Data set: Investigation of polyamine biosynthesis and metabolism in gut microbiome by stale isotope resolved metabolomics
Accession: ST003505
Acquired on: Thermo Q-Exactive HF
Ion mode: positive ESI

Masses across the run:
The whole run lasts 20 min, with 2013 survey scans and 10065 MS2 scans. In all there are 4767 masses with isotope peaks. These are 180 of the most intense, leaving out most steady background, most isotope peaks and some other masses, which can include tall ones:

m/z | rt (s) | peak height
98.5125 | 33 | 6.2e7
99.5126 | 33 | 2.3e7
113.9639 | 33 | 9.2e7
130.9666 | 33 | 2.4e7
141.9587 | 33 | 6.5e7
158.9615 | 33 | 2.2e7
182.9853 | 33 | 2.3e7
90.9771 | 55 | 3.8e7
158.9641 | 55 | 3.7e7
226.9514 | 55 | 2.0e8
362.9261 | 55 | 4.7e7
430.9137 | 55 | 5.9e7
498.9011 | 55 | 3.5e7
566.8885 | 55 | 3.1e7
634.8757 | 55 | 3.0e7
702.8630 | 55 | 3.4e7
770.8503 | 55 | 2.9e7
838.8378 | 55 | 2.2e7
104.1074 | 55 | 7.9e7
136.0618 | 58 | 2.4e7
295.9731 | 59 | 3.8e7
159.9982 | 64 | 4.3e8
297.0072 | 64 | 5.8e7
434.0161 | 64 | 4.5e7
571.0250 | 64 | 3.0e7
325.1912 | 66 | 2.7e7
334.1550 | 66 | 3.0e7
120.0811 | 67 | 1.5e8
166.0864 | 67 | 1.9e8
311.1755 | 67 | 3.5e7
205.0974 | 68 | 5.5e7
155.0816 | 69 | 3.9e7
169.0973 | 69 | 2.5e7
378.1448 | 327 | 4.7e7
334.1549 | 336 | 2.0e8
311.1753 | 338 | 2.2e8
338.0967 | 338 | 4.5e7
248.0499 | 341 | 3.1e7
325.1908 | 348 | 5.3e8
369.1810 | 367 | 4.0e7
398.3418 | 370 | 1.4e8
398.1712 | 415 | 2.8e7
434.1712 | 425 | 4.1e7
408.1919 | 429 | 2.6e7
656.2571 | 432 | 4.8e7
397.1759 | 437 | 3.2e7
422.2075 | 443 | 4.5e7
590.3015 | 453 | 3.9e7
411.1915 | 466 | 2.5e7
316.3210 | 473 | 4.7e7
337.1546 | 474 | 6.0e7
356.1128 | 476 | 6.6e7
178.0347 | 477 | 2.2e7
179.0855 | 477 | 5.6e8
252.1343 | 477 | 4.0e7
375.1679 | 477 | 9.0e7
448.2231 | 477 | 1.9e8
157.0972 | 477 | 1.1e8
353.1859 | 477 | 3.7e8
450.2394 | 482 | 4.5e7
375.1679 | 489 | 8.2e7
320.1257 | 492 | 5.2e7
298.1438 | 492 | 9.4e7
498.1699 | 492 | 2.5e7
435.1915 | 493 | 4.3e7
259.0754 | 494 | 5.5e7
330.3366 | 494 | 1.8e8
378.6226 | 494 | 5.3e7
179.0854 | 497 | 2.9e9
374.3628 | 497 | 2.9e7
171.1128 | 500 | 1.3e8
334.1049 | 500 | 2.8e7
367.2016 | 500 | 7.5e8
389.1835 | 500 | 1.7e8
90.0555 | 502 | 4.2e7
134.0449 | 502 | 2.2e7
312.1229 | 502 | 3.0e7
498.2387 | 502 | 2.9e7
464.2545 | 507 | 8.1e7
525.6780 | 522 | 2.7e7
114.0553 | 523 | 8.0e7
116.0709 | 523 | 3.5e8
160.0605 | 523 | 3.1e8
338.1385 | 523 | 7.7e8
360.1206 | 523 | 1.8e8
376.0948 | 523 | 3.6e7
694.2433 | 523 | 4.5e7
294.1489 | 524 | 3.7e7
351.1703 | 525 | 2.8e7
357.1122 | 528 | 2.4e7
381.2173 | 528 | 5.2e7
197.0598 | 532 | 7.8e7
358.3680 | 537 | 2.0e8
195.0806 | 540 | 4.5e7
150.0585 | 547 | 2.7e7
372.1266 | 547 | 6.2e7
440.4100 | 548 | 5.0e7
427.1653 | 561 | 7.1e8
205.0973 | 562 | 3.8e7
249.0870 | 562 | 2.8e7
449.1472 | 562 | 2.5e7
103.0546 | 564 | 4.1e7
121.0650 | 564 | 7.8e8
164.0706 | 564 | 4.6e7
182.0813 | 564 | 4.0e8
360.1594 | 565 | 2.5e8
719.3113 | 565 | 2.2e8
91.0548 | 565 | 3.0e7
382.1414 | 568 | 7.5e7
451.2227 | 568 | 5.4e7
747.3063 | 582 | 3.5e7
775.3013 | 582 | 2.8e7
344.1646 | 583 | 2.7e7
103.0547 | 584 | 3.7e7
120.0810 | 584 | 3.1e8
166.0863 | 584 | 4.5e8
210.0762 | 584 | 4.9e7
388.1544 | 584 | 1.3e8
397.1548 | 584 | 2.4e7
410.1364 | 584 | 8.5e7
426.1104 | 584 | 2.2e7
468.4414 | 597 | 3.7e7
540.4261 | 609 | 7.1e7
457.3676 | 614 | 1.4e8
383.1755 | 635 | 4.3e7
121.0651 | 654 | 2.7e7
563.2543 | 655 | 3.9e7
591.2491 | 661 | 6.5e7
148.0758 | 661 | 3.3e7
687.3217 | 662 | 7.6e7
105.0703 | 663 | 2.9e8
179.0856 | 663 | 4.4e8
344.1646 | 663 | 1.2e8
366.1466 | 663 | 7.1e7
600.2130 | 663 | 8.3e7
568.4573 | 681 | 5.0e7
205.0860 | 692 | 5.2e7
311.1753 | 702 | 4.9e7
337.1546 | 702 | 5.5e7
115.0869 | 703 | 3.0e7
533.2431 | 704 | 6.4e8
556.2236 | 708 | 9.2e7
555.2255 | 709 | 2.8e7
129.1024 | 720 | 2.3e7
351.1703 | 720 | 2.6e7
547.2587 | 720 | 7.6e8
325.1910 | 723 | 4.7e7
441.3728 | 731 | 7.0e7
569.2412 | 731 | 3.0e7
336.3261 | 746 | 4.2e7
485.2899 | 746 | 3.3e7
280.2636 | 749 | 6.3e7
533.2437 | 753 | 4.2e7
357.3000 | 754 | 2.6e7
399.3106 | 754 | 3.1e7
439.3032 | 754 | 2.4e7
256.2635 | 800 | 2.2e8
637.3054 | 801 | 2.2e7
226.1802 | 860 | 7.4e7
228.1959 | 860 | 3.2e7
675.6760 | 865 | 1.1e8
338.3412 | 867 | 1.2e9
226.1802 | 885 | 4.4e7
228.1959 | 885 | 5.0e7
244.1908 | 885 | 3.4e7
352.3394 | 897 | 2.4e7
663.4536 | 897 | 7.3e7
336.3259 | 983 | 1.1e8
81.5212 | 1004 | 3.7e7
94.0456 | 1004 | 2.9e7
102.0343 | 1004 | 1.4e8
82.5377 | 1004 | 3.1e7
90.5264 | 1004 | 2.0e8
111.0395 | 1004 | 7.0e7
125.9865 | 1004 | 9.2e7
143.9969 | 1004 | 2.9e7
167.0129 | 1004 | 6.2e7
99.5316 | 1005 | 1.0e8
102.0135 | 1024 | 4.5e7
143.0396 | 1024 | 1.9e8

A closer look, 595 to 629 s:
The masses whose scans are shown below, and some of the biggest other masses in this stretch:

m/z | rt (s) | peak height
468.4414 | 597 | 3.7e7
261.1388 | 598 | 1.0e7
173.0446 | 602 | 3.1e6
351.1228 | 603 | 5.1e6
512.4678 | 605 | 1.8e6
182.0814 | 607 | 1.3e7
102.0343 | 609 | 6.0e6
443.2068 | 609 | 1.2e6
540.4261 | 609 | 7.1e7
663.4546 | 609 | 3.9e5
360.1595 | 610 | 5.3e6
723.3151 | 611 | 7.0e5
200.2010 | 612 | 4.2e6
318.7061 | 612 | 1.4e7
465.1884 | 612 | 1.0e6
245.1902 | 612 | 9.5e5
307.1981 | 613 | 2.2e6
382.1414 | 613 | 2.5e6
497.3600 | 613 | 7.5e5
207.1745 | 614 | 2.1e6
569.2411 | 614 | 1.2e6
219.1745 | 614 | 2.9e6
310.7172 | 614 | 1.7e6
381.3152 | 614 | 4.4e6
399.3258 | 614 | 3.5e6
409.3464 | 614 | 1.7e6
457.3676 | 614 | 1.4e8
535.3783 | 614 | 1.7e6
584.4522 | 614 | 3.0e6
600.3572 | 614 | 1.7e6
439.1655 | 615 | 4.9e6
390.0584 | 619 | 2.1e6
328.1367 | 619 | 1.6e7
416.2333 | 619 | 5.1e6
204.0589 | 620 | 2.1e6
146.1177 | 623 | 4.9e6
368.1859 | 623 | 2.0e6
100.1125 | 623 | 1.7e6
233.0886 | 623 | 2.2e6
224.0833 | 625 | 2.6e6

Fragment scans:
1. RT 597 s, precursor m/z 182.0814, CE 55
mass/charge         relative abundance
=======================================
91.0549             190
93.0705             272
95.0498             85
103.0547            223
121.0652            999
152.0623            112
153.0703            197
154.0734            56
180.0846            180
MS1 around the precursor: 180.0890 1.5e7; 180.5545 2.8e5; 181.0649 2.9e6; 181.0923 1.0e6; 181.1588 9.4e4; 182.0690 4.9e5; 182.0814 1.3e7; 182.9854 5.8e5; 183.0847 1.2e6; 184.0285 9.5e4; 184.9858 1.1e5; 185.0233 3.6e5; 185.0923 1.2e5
Ion formula C9H12NO3+; adduct and structure open.
Peaks: 91.0549 C7H7+ loss of C2H5NO3; 93.0705 C7H9+ loss of C2H3NO3; 95.0498 C6H7O+ loss of C3H5NO2; 103.0547 C8H7+ loss of CH5NO3; 121.0652 C8H9O+ loss of CH3NO2

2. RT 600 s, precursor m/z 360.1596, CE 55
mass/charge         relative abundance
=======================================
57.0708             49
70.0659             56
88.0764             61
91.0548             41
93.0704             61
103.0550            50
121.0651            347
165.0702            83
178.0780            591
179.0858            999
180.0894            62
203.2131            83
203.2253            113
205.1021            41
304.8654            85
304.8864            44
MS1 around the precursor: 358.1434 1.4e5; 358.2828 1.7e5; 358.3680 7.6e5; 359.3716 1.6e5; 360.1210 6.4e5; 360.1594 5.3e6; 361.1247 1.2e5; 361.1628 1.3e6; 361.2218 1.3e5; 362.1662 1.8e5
Ion formula C23H22NO3+; adduct and structure open. Likely class: Fluorenes.
Peaks: 57.0708 C4H9+; 70.0659 C4H8N+; 88.0764 C4H10NO+; 91.0548 C7H7+; 93.0704 C7H9+; 103.0550 C8H7+; 121.0651 C8H9O+; 165.0702 C13H9+ loss of C10H13NO3; 178.0780 C14H10+•; 179.0858 C14H11+ loss of C9H11NO3; 205.1021 C16H13+ loss of C7H9NO3

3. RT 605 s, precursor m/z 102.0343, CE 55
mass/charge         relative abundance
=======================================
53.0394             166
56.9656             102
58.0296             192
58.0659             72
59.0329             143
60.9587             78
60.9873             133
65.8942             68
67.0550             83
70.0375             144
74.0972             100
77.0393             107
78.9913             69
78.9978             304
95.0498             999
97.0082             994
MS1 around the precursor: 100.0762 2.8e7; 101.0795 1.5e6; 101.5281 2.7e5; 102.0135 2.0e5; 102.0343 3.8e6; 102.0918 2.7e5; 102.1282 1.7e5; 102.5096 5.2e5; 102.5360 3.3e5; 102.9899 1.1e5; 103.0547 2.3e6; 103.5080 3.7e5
Unknown.

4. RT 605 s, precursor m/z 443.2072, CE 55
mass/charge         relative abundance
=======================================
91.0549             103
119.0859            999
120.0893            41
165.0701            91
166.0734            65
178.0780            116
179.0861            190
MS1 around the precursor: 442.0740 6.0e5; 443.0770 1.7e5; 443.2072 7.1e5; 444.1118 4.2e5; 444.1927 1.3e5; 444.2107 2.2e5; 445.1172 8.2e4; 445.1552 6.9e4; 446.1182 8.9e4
Tentative composition C25H31O7+.
Peaks: 91.0549 C7H7+; 119.0859 C9H11+; 165.0701 C13H9+; 178.0780 C14H10+•; 179.0861 C14H11+

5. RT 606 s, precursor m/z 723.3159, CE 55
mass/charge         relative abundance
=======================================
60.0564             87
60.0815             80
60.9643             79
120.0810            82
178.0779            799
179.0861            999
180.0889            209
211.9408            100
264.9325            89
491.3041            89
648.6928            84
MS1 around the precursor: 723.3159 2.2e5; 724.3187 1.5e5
By mass alone: 120.0810 C8H10N+, 60.0815 C3H10N+.

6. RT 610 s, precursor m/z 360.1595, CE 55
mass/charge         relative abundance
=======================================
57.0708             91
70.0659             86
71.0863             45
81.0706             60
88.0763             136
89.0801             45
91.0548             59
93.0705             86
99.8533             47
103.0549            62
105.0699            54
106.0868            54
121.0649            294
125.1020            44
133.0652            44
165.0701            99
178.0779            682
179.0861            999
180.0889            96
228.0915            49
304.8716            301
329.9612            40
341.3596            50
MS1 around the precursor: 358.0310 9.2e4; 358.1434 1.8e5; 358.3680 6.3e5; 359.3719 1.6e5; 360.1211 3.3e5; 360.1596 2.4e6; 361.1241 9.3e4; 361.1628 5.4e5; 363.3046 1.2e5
C23H22NO3+; most likely C23H21NO3 as [M+H]+. No structure assigned. Likely class: Fluorenes.
Ranked candidates for C23H21NO3 [M+H]+: 9% 9H-fluoren-9-ylmethyl N-[2-(4-hydroxyphenyl)ethyl]carbamate, O=C(NCCc1ccc(O)cc1)OCC1c2ccccc2-c2ccccc21 (in silico); 5% O=C(NC(CO)c1ccccc1)OCC1c2ccccc2-c2ccccc21; 4% CC(NC(=O)OCC1c2ccccc2-c2ccccc21)c1ccc(O)cc1; 82% other
Peaks: 57.0708 C4H9+; 70.0659 C4H8N+; 71.0863 C5H11+; 81.0706 C6H9+; 88.0763 C4H10NO+; 91.0548 C7H7+; 93.0705 C7H9+; 103.0549 C8H7+; 105.0699 C8H9+; 106.0868 C4H12NO2+; 121.0649 C8H9O+; 133.0652 C9H9O+; 165.0701 C13H9+ loss of C10H13NO3; 178.0779 C14H10+•; 179.0861 C14H11+ loss of C9H11NO3

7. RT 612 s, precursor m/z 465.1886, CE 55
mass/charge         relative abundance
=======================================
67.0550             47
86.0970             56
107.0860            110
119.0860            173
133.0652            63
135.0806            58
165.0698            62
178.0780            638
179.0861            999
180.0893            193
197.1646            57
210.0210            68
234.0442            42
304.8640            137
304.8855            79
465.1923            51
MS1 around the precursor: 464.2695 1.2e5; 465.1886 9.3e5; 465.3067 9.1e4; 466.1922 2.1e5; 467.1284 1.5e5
By mass alone: 135.0806 C9H11O+, 119.0860 C9H11+, 107.0860 C8H11+, 86.0970 C5H12N+.

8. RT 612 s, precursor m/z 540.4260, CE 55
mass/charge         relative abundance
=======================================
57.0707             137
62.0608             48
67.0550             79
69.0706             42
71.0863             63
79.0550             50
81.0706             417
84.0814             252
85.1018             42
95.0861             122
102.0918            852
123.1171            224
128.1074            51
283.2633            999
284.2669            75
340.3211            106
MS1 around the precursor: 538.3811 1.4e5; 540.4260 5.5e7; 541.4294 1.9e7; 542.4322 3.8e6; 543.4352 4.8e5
C31H58NO6+; most likely C31H57NO6 as [M+H]+. No structure assigned.
Ranked candidates for C31H57NO6 [M+H]+: 18% CCCCCCCCCCCCCCCC(=O)OCCN1C(C)(C)CC(OC(=O)CCC(=O)O)CC1(C)C (in silico); 82% other
Peaks: 57.0707 C4H9+; 62.0608 C2H8NO+; 67.0550 C5H7+; 69.0706 C5H9+; 71.0863 C5H11+; 79.0550 C6H7+; 81.0706 C6H9+; 84.0814 C5H10N+; 85.1018 C6H13+; 95.0861 C7H11+; 102.0918 C5H12NO+; 123.1171 C9H15+; 128.1074 C7H14NO+; 283.2633 C18H35O2+

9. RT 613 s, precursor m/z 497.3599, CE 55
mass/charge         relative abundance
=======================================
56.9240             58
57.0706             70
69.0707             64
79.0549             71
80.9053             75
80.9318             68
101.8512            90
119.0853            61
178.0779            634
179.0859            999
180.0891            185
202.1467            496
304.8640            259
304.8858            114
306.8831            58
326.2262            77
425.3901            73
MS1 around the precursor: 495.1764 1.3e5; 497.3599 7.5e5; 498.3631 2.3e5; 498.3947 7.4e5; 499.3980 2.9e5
By mass alone: 79.0549 C6H7+, 69.0707 C5H9+, 57.0706 C4H9+.

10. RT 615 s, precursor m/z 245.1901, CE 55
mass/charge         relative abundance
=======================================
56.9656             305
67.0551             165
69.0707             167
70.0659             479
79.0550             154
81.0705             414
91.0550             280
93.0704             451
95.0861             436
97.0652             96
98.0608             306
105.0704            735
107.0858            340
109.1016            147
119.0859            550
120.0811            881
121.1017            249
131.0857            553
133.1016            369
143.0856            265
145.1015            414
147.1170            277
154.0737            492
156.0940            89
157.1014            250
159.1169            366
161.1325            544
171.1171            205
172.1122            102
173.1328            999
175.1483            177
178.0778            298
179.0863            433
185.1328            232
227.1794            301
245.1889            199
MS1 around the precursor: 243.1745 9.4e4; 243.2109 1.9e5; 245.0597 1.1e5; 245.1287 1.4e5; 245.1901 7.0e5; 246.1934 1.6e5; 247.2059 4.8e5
Mass differences fit H2O to 227.1794. By mass alone: 173.1328 C13H17+, 171.1171 C13H15+, 157.1014 C12H13+, 147.1170 C11H15+, 145.1015 C11H13+, 133.1016 C10H13+, 131.0857 C10H11+, 121.1017 C9H13+, 119.0859 C9H11+, 109.1016 C8H13+, 107.0858 C8H11+, 105.0704 C8H9+, 97.0652 C6H9O+, 95.0861 C7H11+, 93.0704 C7H9+, 91.0550 C7H7+, 81.0705 C6H9+, 79.0550 C6H7+.

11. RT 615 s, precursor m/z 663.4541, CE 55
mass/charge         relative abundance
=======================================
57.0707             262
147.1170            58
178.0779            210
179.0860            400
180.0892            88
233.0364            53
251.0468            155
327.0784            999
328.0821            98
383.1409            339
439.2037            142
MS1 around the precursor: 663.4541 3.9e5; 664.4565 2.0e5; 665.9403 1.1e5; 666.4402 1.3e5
C42H64O4P+; most likely C42H63O4P as [M+H]+. No structure assigned. Likely class: Organic phosphoric acids and derivatives.
Ranked candidates for C42H63O4P [M+H]+: 46% Tris(2,4-di-tert-butylphenyl)phosphate, CC(C)(C)c1ccc(OP(=O)(Oc2ccc(C(C)(C)C)cc2C(C)(C)C)Oc2ccc(C(C)(C)C)cc2C(C)(C)C)c(C(C)(C)C)c1; 5% tris[2-(2,4,4-trimethylpentan-2-yl)phenyl] phosphate, CC(C)(C)CC(C)(C)c1ccccc1OP(=O)(Oc1ccccc1C(C)(C)CC(C)(C)C)Oc1ccccc1C(C)(C)CC(C)(C)C; 49% other
Peaks: 57.0707 C4H9+; 147.1170 C11H15+; 178.0779 C14H10+•; 179.0860 C14H11+; 233.0364 C12H10O3P+; 327.0784 C18H16O4P+

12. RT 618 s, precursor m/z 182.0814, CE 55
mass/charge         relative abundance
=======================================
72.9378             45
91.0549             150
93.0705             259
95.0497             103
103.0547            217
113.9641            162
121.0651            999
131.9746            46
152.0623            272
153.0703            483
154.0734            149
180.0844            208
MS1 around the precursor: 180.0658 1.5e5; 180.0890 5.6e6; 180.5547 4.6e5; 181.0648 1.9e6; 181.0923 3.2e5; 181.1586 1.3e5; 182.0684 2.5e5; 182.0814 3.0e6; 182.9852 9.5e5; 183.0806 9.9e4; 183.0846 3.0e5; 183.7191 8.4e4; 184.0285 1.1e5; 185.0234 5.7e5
Ion formula C9H12NO3+; adduct and structure open.
Peaks: 91.0549 C7H7+ loss of C2H5NO3; 93.0705 C7H9+ loss of C2H3NO3; 95.0497 C6H7O+ loss of C3H5NO2; 103.0547 C8H7+ loss of CH5NO3; 121.0651 C8H9O+ loss of CH3NO2

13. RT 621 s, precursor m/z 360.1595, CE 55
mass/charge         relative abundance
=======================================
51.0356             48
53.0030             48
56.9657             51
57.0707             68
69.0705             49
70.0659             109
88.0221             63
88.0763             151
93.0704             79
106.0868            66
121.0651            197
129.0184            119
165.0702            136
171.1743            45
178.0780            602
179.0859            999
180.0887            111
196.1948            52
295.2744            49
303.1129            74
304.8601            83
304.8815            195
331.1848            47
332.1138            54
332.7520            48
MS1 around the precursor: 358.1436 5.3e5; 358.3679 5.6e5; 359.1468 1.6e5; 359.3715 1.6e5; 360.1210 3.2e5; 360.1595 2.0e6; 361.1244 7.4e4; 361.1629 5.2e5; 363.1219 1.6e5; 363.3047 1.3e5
C23H22NO3+; most likely C23H21NO3 as [M+H]+. No structure assigned. Likely class: Fluorenes.
Ranked candidates for C23H21NO3 [M+H]+: 9% 9H-fluoren-9-ylmethyl N-[2-(4-hydroxyphenyl)ethyl]carbamate, O=C(NCCc1ccc(O)cc1)OCC1c2ccccc2-c2ccccc21 (in silico); 5% O=C(NC(CO)c1ccccc1)OCC1c2ccccc2-c2ccccc21; 4% CC(NC(=O)OCC1c2ccccc2-c2ccccc21)c1ccc(O)cc1; 82% other
Peaks: 53.0030 C3HO+; 57.0707 C4H9+; 69.0705 C5H9+; 70.0659 C4H8N+; 88.0763 C4H10NO+; 93.0704 C7H9+; 106.0868 C4H12NO2+; 121.0651 C8H9O+; 165.0702 C13H9+ loss of C10H13NO3; 178.0780 C14H10+•; 179.0859 C14H11+ loss of C9H11NO3

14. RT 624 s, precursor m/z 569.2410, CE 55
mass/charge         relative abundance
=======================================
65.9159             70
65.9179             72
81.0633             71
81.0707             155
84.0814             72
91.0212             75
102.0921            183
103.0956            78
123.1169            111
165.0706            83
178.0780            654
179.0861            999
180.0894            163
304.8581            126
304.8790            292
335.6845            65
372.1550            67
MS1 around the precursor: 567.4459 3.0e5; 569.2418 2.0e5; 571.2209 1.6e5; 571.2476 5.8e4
C35H34N2NaO4+; most likely C35H34N2O4 as [M+Na]+. No structure assigned. This ion alone may not settle the call.
Peaks: 81.0707 C6H9+; 84.0814 C5H10N+; 102.0921 C5H12NO+; 123.1169 C9H15+; 165.0706 C13H9+; 178.0780 C14H10+•; 179.0861 C14H11+

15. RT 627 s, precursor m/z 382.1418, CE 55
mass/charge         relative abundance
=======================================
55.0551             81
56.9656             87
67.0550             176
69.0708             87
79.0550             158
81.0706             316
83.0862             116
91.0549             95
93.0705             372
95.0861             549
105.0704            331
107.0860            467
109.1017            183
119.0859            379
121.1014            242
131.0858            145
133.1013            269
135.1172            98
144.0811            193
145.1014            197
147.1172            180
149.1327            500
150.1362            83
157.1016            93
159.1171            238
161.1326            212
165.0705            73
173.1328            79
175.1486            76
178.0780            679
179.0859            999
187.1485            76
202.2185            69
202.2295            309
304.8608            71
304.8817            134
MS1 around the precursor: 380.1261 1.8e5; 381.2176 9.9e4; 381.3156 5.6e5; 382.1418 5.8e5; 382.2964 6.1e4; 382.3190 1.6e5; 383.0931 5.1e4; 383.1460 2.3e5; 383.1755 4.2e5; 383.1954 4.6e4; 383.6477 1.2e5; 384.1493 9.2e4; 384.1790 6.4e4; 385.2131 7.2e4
C23H21NNaO3+; most likely C23H21NO3 as [M+Na]+. No structure assigned. Likely class: Fluorenes. This ion alone may not settle the call.
Peaks: 55.0551 C4H7+; 67.0550 C5H7+; 69.0708 C5H9+; 79.0550 C6H7+; 81.0706 C6H9+; 83.0862 C6H11+; 91.0549 C7H7+; 93.0705 C7H9+; 95.0861 C7H11+; 105.0704 C8H9+; 107.0860 C8H11+; 109.1017 C8H13+; 119.0859 C9H11+; 121.1014 C9H13+; 131.0858 C10H11+; 133.1013 C10H13+; 135.1172 C10H15+; 144.0811 C10H10N+; 145.1014 C11H13+; 147.1172 C11H15+; 157.1016 C12H13+; 159.1171 C12H15+; 165.0705 C13H9+; 173.1328 C13H17+; 178.0780 C14H10+•; 179.0859 C14H11+

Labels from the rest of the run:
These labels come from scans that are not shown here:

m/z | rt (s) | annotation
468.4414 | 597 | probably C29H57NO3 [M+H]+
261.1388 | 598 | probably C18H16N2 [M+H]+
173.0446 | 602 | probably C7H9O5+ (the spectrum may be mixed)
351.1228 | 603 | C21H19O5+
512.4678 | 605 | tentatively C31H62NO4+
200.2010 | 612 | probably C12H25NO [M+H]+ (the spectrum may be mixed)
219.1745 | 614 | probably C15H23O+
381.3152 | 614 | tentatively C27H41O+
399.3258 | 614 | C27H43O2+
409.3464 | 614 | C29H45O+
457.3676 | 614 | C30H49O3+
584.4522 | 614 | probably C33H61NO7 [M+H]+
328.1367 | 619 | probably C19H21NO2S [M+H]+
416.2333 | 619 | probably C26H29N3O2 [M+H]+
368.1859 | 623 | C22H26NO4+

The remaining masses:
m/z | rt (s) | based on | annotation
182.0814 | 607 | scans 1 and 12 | C9H12NO3+
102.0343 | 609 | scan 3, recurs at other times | unassigned (perhaps background, or a peak's tail)
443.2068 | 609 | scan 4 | tentatively C25H31O7+
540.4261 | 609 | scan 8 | probably C31H57NO6 [M+H]+
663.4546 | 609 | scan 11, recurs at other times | probably C42H63O4P [M+H]+ (perhaps background, or a peak's tail)
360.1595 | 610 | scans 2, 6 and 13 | probably C23H21NO3 [M+H]+
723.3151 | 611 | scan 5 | unassigned
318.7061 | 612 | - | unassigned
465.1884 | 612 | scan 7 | unassigned
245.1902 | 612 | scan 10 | unassigned
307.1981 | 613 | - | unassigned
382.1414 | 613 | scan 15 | probably C23H21NO3 [M+Na]+
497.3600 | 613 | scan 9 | unassigned
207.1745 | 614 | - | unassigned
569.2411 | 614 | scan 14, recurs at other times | probably C35H34N2O4 [M+Na]+ (perhaps background, or a peak's tail)
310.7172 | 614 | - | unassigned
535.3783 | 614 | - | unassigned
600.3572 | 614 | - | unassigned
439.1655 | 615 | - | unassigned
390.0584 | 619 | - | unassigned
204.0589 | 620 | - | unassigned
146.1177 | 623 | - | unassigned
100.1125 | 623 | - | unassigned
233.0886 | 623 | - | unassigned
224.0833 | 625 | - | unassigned